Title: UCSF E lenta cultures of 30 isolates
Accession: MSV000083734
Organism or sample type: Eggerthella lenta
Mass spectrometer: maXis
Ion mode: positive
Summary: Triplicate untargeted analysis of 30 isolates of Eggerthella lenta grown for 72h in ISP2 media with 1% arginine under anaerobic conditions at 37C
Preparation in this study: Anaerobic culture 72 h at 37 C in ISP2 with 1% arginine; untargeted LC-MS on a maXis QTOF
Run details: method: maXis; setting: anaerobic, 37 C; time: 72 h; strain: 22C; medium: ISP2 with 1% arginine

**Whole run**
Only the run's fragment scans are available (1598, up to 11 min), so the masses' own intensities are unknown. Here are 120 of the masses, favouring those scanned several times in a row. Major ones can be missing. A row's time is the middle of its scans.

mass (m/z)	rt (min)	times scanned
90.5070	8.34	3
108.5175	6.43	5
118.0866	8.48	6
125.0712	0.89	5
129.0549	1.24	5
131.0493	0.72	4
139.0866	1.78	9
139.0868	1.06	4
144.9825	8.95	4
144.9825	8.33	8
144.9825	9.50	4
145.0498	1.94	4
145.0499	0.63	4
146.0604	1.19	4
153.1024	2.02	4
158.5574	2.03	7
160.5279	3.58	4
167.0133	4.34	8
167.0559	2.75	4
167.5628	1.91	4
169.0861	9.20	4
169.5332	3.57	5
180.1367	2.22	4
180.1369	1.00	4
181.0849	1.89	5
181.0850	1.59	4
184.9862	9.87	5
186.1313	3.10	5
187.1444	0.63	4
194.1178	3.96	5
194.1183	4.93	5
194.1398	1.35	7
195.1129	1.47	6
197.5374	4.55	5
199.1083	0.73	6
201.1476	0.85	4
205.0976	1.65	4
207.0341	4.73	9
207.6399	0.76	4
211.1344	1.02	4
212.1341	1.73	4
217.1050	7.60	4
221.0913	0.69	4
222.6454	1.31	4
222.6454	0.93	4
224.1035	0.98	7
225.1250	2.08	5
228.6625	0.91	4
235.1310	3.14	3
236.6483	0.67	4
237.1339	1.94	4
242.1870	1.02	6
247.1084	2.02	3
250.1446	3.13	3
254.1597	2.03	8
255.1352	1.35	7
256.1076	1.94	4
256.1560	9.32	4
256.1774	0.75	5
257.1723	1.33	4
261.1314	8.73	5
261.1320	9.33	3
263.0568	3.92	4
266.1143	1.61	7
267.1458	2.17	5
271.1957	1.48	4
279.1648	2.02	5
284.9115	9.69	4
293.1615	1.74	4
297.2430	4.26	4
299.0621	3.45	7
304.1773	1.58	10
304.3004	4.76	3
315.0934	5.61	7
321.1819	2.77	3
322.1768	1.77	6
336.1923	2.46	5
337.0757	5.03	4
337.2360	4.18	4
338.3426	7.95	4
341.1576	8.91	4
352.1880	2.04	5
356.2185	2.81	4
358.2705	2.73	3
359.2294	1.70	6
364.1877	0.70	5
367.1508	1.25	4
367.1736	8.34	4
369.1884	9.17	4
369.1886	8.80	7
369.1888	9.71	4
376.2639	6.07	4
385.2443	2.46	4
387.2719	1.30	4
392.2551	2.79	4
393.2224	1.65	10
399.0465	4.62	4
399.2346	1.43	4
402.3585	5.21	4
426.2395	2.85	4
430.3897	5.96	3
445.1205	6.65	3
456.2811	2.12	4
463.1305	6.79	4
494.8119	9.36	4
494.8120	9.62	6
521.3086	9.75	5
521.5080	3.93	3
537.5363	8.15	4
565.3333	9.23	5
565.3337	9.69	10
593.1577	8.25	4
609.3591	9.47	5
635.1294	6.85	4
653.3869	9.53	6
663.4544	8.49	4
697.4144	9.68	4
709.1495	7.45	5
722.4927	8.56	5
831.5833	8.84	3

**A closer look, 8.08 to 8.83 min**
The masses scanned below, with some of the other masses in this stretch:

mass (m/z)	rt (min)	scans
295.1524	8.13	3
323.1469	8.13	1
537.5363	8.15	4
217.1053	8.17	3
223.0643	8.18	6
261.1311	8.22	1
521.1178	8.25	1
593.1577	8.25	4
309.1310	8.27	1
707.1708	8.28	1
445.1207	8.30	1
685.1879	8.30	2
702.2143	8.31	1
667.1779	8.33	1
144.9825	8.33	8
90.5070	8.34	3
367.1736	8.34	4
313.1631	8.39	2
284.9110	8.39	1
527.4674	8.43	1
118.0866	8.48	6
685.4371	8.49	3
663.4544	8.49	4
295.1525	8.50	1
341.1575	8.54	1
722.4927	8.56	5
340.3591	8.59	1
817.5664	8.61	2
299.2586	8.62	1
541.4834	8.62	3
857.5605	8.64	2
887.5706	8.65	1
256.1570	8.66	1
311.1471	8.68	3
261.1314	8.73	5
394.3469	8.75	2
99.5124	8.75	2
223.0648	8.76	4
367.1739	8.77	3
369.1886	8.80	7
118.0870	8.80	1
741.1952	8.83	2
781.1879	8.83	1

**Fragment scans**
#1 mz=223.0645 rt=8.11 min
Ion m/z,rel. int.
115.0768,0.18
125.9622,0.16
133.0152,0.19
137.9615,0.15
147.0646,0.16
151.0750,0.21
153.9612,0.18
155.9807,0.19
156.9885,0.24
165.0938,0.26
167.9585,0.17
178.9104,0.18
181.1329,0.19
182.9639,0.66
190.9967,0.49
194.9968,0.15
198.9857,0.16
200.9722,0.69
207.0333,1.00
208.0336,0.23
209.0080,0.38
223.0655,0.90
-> Unknown.

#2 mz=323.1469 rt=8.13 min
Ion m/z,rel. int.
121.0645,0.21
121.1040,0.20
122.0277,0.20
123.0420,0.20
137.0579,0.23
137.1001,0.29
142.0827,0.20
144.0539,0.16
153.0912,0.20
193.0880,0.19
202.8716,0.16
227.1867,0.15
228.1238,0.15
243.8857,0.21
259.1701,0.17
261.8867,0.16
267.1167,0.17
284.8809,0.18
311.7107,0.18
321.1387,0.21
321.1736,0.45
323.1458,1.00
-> Not annotated.

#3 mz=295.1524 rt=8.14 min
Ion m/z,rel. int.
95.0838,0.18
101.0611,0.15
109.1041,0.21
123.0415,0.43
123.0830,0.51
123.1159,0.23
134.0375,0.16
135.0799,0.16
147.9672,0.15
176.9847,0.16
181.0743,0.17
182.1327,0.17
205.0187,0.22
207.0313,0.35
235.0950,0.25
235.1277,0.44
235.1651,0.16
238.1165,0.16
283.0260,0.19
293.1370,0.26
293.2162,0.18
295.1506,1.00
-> Best ion formula, uncertain: C14H24NaO5+. The call may need more than this one scan.

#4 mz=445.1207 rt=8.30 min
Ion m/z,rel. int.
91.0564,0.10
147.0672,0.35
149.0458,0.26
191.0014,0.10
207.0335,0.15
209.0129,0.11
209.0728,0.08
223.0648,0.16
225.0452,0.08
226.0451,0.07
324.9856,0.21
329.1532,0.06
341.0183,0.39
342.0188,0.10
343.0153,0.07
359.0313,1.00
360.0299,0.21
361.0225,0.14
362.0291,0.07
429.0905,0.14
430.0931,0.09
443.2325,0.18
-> Likely siloxane background ion. Confidence 0.66.

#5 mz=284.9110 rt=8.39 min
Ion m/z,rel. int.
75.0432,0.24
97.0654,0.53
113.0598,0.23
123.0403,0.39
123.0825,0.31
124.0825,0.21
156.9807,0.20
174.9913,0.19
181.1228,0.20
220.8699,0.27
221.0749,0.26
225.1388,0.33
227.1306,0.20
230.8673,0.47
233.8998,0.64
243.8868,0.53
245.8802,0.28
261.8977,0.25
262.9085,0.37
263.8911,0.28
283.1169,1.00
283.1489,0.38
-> Unassigned.

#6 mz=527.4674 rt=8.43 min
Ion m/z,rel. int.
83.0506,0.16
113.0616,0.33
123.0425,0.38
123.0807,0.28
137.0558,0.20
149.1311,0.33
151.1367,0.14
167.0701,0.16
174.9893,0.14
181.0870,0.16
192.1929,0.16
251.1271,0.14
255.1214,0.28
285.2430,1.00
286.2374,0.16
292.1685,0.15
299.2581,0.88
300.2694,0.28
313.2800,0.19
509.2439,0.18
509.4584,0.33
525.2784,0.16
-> Best ion formula, uncertain: C32H63O5+.

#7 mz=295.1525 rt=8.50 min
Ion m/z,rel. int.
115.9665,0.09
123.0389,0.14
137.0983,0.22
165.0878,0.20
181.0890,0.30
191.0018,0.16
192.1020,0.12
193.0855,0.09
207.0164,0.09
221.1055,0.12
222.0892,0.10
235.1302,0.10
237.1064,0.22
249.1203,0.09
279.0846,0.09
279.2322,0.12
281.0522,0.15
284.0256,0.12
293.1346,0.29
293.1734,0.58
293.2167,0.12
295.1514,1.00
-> Neutral losses: C2H4O2 to 235.1302.

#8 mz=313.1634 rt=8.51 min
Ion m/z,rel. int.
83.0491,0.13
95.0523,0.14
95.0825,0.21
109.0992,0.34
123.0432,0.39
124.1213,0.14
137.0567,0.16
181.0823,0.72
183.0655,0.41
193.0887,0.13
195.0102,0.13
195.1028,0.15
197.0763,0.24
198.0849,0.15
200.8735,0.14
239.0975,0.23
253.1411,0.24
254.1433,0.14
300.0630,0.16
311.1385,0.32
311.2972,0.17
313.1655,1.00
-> Neutral losses: C2H4O2 to 253.1411.

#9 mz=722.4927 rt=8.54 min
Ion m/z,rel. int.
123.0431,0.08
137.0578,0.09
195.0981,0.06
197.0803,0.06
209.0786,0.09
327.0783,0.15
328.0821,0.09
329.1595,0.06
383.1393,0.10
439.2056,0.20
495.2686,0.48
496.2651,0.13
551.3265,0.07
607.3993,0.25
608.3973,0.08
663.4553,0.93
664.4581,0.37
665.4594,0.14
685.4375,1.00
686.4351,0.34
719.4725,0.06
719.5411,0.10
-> Best ion formula, uncertain: C44H69NO5P+.

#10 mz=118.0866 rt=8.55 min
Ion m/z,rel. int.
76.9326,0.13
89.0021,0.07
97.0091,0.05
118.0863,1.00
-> Composition C5H12NO2+; not identified further.

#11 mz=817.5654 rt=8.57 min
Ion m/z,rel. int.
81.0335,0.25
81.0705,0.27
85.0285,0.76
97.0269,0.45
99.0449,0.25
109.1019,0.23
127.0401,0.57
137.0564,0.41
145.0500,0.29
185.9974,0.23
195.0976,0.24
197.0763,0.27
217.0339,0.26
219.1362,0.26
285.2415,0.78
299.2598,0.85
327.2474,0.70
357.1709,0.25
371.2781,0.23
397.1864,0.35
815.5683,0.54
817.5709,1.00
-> By mass alone: 127.0401 C6H7O3+, 109.1019 C8H13+, 99.0449 C5H7O2+, 85.0285 C4H5O2+, 81.0705 C6H9+.

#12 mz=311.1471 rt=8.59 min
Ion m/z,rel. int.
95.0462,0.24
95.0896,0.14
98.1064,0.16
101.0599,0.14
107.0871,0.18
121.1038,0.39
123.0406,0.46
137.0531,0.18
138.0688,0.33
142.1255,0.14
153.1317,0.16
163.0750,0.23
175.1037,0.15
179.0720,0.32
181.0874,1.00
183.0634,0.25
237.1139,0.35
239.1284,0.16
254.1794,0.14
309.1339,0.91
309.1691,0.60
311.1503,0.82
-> Unknown.

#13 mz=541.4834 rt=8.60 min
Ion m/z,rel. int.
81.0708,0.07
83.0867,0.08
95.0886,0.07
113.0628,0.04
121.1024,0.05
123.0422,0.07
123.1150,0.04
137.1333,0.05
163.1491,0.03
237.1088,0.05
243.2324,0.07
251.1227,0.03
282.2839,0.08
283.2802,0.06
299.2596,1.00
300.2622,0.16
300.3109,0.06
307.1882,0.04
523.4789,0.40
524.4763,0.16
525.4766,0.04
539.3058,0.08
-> C33H65O5+; most likely C33H64O5 as [M+H]+. No structure assigned. Confidence 0.70. Class: Glycerolipids.
Assigned peaks: 81.0708 C6H9+; 83.0867 C6H11+; 121.1024 C9H13+; 137.1333 C10H17+; 243.2324 C15H31O2+; 299.2596 C18H35O3+

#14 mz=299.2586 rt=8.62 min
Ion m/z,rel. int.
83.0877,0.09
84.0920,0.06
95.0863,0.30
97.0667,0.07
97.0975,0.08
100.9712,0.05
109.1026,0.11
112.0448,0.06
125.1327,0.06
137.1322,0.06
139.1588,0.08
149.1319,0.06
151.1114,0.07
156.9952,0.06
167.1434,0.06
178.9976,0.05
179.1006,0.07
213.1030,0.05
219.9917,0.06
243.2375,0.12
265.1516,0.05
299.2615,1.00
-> By mass alone: 137.1322 C10H17+, 125.1327 C9H17+, 95.0863 C7H11+.

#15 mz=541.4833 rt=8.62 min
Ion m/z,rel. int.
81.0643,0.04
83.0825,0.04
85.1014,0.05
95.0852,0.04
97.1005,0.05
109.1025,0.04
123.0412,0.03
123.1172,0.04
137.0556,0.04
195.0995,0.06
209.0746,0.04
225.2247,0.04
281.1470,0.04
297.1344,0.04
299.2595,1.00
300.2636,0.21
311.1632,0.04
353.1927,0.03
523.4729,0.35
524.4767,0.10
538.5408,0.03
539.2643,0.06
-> Composition C33H65O5+; not identified further. This scan alone may not settle the call. Confidence 0.97.
Assigned peaks: 85.1014 C6H13+; 95.0852 C7H11+; 97.1005 C7H13+; 299.2595 C18H35O3+; 523.4729 C33H63O4+ (H2O lost)

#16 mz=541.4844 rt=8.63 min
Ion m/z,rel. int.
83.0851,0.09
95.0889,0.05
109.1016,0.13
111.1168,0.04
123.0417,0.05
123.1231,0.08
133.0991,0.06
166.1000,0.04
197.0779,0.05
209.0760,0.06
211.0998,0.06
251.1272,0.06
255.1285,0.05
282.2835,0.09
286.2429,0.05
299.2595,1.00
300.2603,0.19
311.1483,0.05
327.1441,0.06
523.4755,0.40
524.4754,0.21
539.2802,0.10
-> C33H65O5+; most likely C33H64O5 as [M+H]+. No structure assigned. Confidence 0.74. Class: Glycerolipids.
Assigned peaks: 83.0851 C6H11+; 109.1016 C8H13+; 111.1168 C8H15+; 299.2595 C18H35O3+; 523.4755 C33H63O4+ (H2O lost)

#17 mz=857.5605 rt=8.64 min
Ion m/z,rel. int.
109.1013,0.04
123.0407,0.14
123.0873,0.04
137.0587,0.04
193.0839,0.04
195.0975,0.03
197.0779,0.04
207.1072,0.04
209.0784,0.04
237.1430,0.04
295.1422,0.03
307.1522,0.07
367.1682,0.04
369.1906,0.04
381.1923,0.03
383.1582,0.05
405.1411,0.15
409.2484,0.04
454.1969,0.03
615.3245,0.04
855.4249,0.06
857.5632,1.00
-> By mass alone: 109.1013 C8H13+.

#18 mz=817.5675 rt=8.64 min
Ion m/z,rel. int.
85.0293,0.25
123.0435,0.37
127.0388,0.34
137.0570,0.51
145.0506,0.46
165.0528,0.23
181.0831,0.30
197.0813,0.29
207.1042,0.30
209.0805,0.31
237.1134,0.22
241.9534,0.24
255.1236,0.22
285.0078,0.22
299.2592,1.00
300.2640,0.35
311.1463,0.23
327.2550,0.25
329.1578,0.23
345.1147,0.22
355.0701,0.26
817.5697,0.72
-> By mass alone: 85.0293 C4H5O2+.

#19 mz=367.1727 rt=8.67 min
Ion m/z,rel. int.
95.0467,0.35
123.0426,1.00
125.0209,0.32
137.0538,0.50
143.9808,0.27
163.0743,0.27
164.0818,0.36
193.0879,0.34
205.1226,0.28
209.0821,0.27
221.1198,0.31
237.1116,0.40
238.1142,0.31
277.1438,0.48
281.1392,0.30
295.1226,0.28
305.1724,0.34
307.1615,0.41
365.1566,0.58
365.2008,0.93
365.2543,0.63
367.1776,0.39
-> Best ion formula, uncertain: C17H28NaO7+. The call may need more than this one scan.

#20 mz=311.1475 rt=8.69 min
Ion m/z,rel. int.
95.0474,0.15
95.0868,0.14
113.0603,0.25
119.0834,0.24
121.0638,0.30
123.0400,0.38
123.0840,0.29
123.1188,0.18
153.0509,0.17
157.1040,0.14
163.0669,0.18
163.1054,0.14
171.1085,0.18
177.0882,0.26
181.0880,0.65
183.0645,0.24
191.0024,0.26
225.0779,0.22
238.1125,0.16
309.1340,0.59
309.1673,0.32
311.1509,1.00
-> By mass alone: 113.0603 C6H9O2+.

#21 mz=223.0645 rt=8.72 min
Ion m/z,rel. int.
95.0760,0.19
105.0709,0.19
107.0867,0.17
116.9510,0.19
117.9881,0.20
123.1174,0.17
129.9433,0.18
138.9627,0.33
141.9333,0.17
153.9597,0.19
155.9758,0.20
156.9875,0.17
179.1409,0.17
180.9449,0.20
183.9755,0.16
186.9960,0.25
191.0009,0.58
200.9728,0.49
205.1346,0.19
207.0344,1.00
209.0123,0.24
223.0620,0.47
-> By mass alone: 107.0867 C8H11+, 105.0709 C8H9+.

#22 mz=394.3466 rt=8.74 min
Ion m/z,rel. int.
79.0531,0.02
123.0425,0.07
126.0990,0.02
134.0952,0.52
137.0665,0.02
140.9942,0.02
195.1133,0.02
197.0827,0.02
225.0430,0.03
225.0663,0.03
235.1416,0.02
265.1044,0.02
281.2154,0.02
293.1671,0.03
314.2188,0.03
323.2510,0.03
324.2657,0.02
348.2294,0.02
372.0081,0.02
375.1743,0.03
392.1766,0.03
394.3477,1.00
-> Composition C28H44N+; not identified further. This scan alone may not settle the call.

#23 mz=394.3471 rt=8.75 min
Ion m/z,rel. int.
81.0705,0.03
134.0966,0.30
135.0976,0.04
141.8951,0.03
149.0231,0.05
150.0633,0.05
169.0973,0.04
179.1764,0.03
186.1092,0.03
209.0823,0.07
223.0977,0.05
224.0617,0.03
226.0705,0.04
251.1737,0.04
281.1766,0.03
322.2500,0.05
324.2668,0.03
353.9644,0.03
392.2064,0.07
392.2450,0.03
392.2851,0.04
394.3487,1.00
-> [M+H]+ of C28H43N, probably DODPA, CC(C)(C)CC(C)(C)c1ccc(Nc2ccc(C(C)(C)CC(C)(C)C)cc2)cc1.

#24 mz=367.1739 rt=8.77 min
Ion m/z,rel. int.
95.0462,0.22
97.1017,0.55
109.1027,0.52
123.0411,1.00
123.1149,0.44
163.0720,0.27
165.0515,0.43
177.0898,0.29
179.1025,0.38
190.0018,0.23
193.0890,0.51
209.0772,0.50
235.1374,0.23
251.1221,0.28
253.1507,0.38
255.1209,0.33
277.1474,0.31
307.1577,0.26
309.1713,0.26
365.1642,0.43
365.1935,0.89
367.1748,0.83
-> Best ion formula, uncertain: C17H28NaO7+. The call may need more than this one scan.

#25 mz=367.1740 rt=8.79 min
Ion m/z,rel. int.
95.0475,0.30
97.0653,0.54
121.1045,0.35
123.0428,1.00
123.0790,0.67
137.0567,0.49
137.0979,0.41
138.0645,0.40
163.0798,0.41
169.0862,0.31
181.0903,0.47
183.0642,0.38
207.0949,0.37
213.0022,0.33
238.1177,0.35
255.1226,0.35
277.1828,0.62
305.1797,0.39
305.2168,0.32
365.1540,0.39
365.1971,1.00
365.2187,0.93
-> By mass alone: 97.0653 C6H9O+.

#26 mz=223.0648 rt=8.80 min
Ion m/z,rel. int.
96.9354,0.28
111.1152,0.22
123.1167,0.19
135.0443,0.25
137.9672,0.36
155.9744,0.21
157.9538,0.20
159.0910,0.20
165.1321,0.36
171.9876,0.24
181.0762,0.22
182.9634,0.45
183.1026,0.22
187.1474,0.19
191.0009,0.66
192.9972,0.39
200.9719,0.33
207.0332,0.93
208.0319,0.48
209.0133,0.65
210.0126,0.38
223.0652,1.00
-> No annotation.

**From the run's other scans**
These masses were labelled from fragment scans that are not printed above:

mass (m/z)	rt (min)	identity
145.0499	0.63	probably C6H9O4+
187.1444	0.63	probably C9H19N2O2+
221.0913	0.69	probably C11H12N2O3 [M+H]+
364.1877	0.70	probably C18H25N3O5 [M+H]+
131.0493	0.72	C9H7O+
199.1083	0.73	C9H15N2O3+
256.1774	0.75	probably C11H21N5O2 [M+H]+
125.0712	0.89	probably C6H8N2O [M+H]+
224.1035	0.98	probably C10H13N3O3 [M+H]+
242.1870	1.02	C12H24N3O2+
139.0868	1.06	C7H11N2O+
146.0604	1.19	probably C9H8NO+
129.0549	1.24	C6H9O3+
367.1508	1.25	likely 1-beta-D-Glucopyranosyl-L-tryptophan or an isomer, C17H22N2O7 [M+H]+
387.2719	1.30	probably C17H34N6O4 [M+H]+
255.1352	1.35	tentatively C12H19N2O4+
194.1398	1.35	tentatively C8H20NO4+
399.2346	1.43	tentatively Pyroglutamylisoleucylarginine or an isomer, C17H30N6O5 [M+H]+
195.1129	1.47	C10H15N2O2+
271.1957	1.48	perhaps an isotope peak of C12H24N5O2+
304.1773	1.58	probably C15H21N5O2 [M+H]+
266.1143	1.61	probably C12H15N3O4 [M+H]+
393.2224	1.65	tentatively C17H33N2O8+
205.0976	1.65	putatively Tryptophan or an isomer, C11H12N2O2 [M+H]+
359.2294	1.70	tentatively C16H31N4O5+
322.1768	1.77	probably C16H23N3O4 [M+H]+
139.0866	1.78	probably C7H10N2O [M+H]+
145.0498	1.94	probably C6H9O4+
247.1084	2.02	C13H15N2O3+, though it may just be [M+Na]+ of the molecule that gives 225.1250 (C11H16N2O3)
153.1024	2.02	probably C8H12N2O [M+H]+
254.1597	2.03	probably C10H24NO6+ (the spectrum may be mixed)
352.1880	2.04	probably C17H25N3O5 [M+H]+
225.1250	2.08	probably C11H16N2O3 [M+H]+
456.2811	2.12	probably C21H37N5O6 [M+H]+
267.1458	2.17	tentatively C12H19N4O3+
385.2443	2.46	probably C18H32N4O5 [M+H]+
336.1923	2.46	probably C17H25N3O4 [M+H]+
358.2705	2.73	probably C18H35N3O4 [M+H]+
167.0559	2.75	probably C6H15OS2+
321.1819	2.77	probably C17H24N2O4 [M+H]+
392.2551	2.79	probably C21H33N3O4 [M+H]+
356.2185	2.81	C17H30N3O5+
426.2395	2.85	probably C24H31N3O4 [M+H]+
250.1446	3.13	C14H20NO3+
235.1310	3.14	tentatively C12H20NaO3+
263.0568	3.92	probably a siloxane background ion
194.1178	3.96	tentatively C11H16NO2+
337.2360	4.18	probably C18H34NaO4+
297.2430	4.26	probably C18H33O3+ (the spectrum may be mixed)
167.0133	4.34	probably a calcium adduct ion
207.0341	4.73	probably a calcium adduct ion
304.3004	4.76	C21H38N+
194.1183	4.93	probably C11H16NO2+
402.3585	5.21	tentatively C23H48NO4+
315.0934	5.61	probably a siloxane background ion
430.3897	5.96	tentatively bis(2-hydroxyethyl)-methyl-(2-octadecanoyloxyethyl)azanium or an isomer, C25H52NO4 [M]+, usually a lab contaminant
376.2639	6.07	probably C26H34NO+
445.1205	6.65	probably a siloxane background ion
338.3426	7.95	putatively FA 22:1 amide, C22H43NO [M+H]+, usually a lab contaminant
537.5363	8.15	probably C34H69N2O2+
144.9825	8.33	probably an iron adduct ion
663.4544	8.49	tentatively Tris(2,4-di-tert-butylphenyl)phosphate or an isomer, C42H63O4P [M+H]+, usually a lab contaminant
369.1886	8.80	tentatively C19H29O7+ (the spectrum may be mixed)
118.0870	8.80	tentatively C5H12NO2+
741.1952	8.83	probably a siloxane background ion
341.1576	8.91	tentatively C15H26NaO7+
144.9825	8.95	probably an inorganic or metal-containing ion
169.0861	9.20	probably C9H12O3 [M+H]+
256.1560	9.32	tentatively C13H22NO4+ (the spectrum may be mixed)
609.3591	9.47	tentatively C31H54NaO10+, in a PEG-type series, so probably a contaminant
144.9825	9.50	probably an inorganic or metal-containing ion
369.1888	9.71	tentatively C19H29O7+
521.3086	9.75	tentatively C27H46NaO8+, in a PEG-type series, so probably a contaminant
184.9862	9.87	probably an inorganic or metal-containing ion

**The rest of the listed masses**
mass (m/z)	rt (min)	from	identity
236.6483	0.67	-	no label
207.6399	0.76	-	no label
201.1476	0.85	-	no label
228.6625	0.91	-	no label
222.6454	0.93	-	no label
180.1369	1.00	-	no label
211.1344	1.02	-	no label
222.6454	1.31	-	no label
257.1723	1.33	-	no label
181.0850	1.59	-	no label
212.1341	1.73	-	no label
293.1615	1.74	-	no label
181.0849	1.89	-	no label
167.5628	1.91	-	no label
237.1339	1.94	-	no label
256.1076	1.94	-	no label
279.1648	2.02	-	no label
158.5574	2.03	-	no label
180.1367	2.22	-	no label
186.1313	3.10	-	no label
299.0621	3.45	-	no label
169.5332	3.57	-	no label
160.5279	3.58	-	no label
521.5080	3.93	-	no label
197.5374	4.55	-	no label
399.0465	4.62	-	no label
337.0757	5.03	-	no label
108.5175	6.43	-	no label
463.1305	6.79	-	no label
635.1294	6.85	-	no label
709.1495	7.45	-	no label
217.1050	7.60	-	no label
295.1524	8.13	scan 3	tentatively C14H24NaO5+
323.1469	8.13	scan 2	no label
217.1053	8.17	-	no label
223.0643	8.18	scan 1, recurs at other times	no label (perhaps background, or a peak's tail)
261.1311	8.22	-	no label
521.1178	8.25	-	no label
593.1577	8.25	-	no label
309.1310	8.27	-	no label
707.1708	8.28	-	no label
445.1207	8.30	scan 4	probably a siloxane background ion
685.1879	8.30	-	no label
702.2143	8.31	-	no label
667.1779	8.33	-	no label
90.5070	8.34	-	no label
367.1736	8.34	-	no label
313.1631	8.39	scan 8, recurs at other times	no label (perhaps background, or a peak's tail)
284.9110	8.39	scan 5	no label
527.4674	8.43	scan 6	tentatively C32H63O5+
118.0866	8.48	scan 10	probably C5H12NO2+
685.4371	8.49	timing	probably [M+Na]+ of the molecule that gives 663.4544 (tentatively Tris(2,4-di-tert-butylphenyl)phosphate or an isomer), usually a lab contaminant
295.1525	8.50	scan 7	no label
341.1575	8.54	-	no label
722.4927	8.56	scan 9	tentatively C44H69NO5P+
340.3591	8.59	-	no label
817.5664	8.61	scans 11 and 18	no label
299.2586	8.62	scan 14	no label
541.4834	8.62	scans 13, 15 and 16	probably C33H64O5 [M+H]+
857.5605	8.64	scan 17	no label
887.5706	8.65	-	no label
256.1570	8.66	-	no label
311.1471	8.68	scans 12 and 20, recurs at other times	no label (perhaps background, or a peak's tail)
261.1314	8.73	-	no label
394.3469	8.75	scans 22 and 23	likely DODPA, C28H43N [M+H]+, usually a lab contaminant
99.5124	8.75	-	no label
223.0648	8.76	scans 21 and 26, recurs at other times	no label (perhaps background, or a peak's tail)
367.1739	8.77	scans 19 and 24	tentatively C17H28NaO7+
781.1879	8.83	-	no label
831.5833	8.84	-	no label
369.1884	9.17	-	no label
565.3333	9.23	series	probably an ethoxylated polymer, in a series 44.026 Da apart in neutral mass
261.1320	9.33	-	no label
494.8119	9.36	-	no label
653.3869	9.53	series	probably an ethoxylated polymer, in a series 44.026 Da apart in neutral mass
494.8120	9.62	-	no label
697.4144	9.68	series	probably an ethoxylated polymer, in a series 44.026 Da apart in neutral mass
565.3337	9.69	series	probably an ethoxylated polymer, in a series 44.026 Da apart in neutral mass
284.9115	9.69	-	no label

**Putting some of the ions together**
- At 8.49 min, 2 masses probably come from one molecule, tentatively Tris(2,4-di-tert-butylphenyl)phosphate or an isomer (C42H63O4P), usually a lab contaminant: 663.4544 [M+H]+ and 685.4371 [M+Na]+.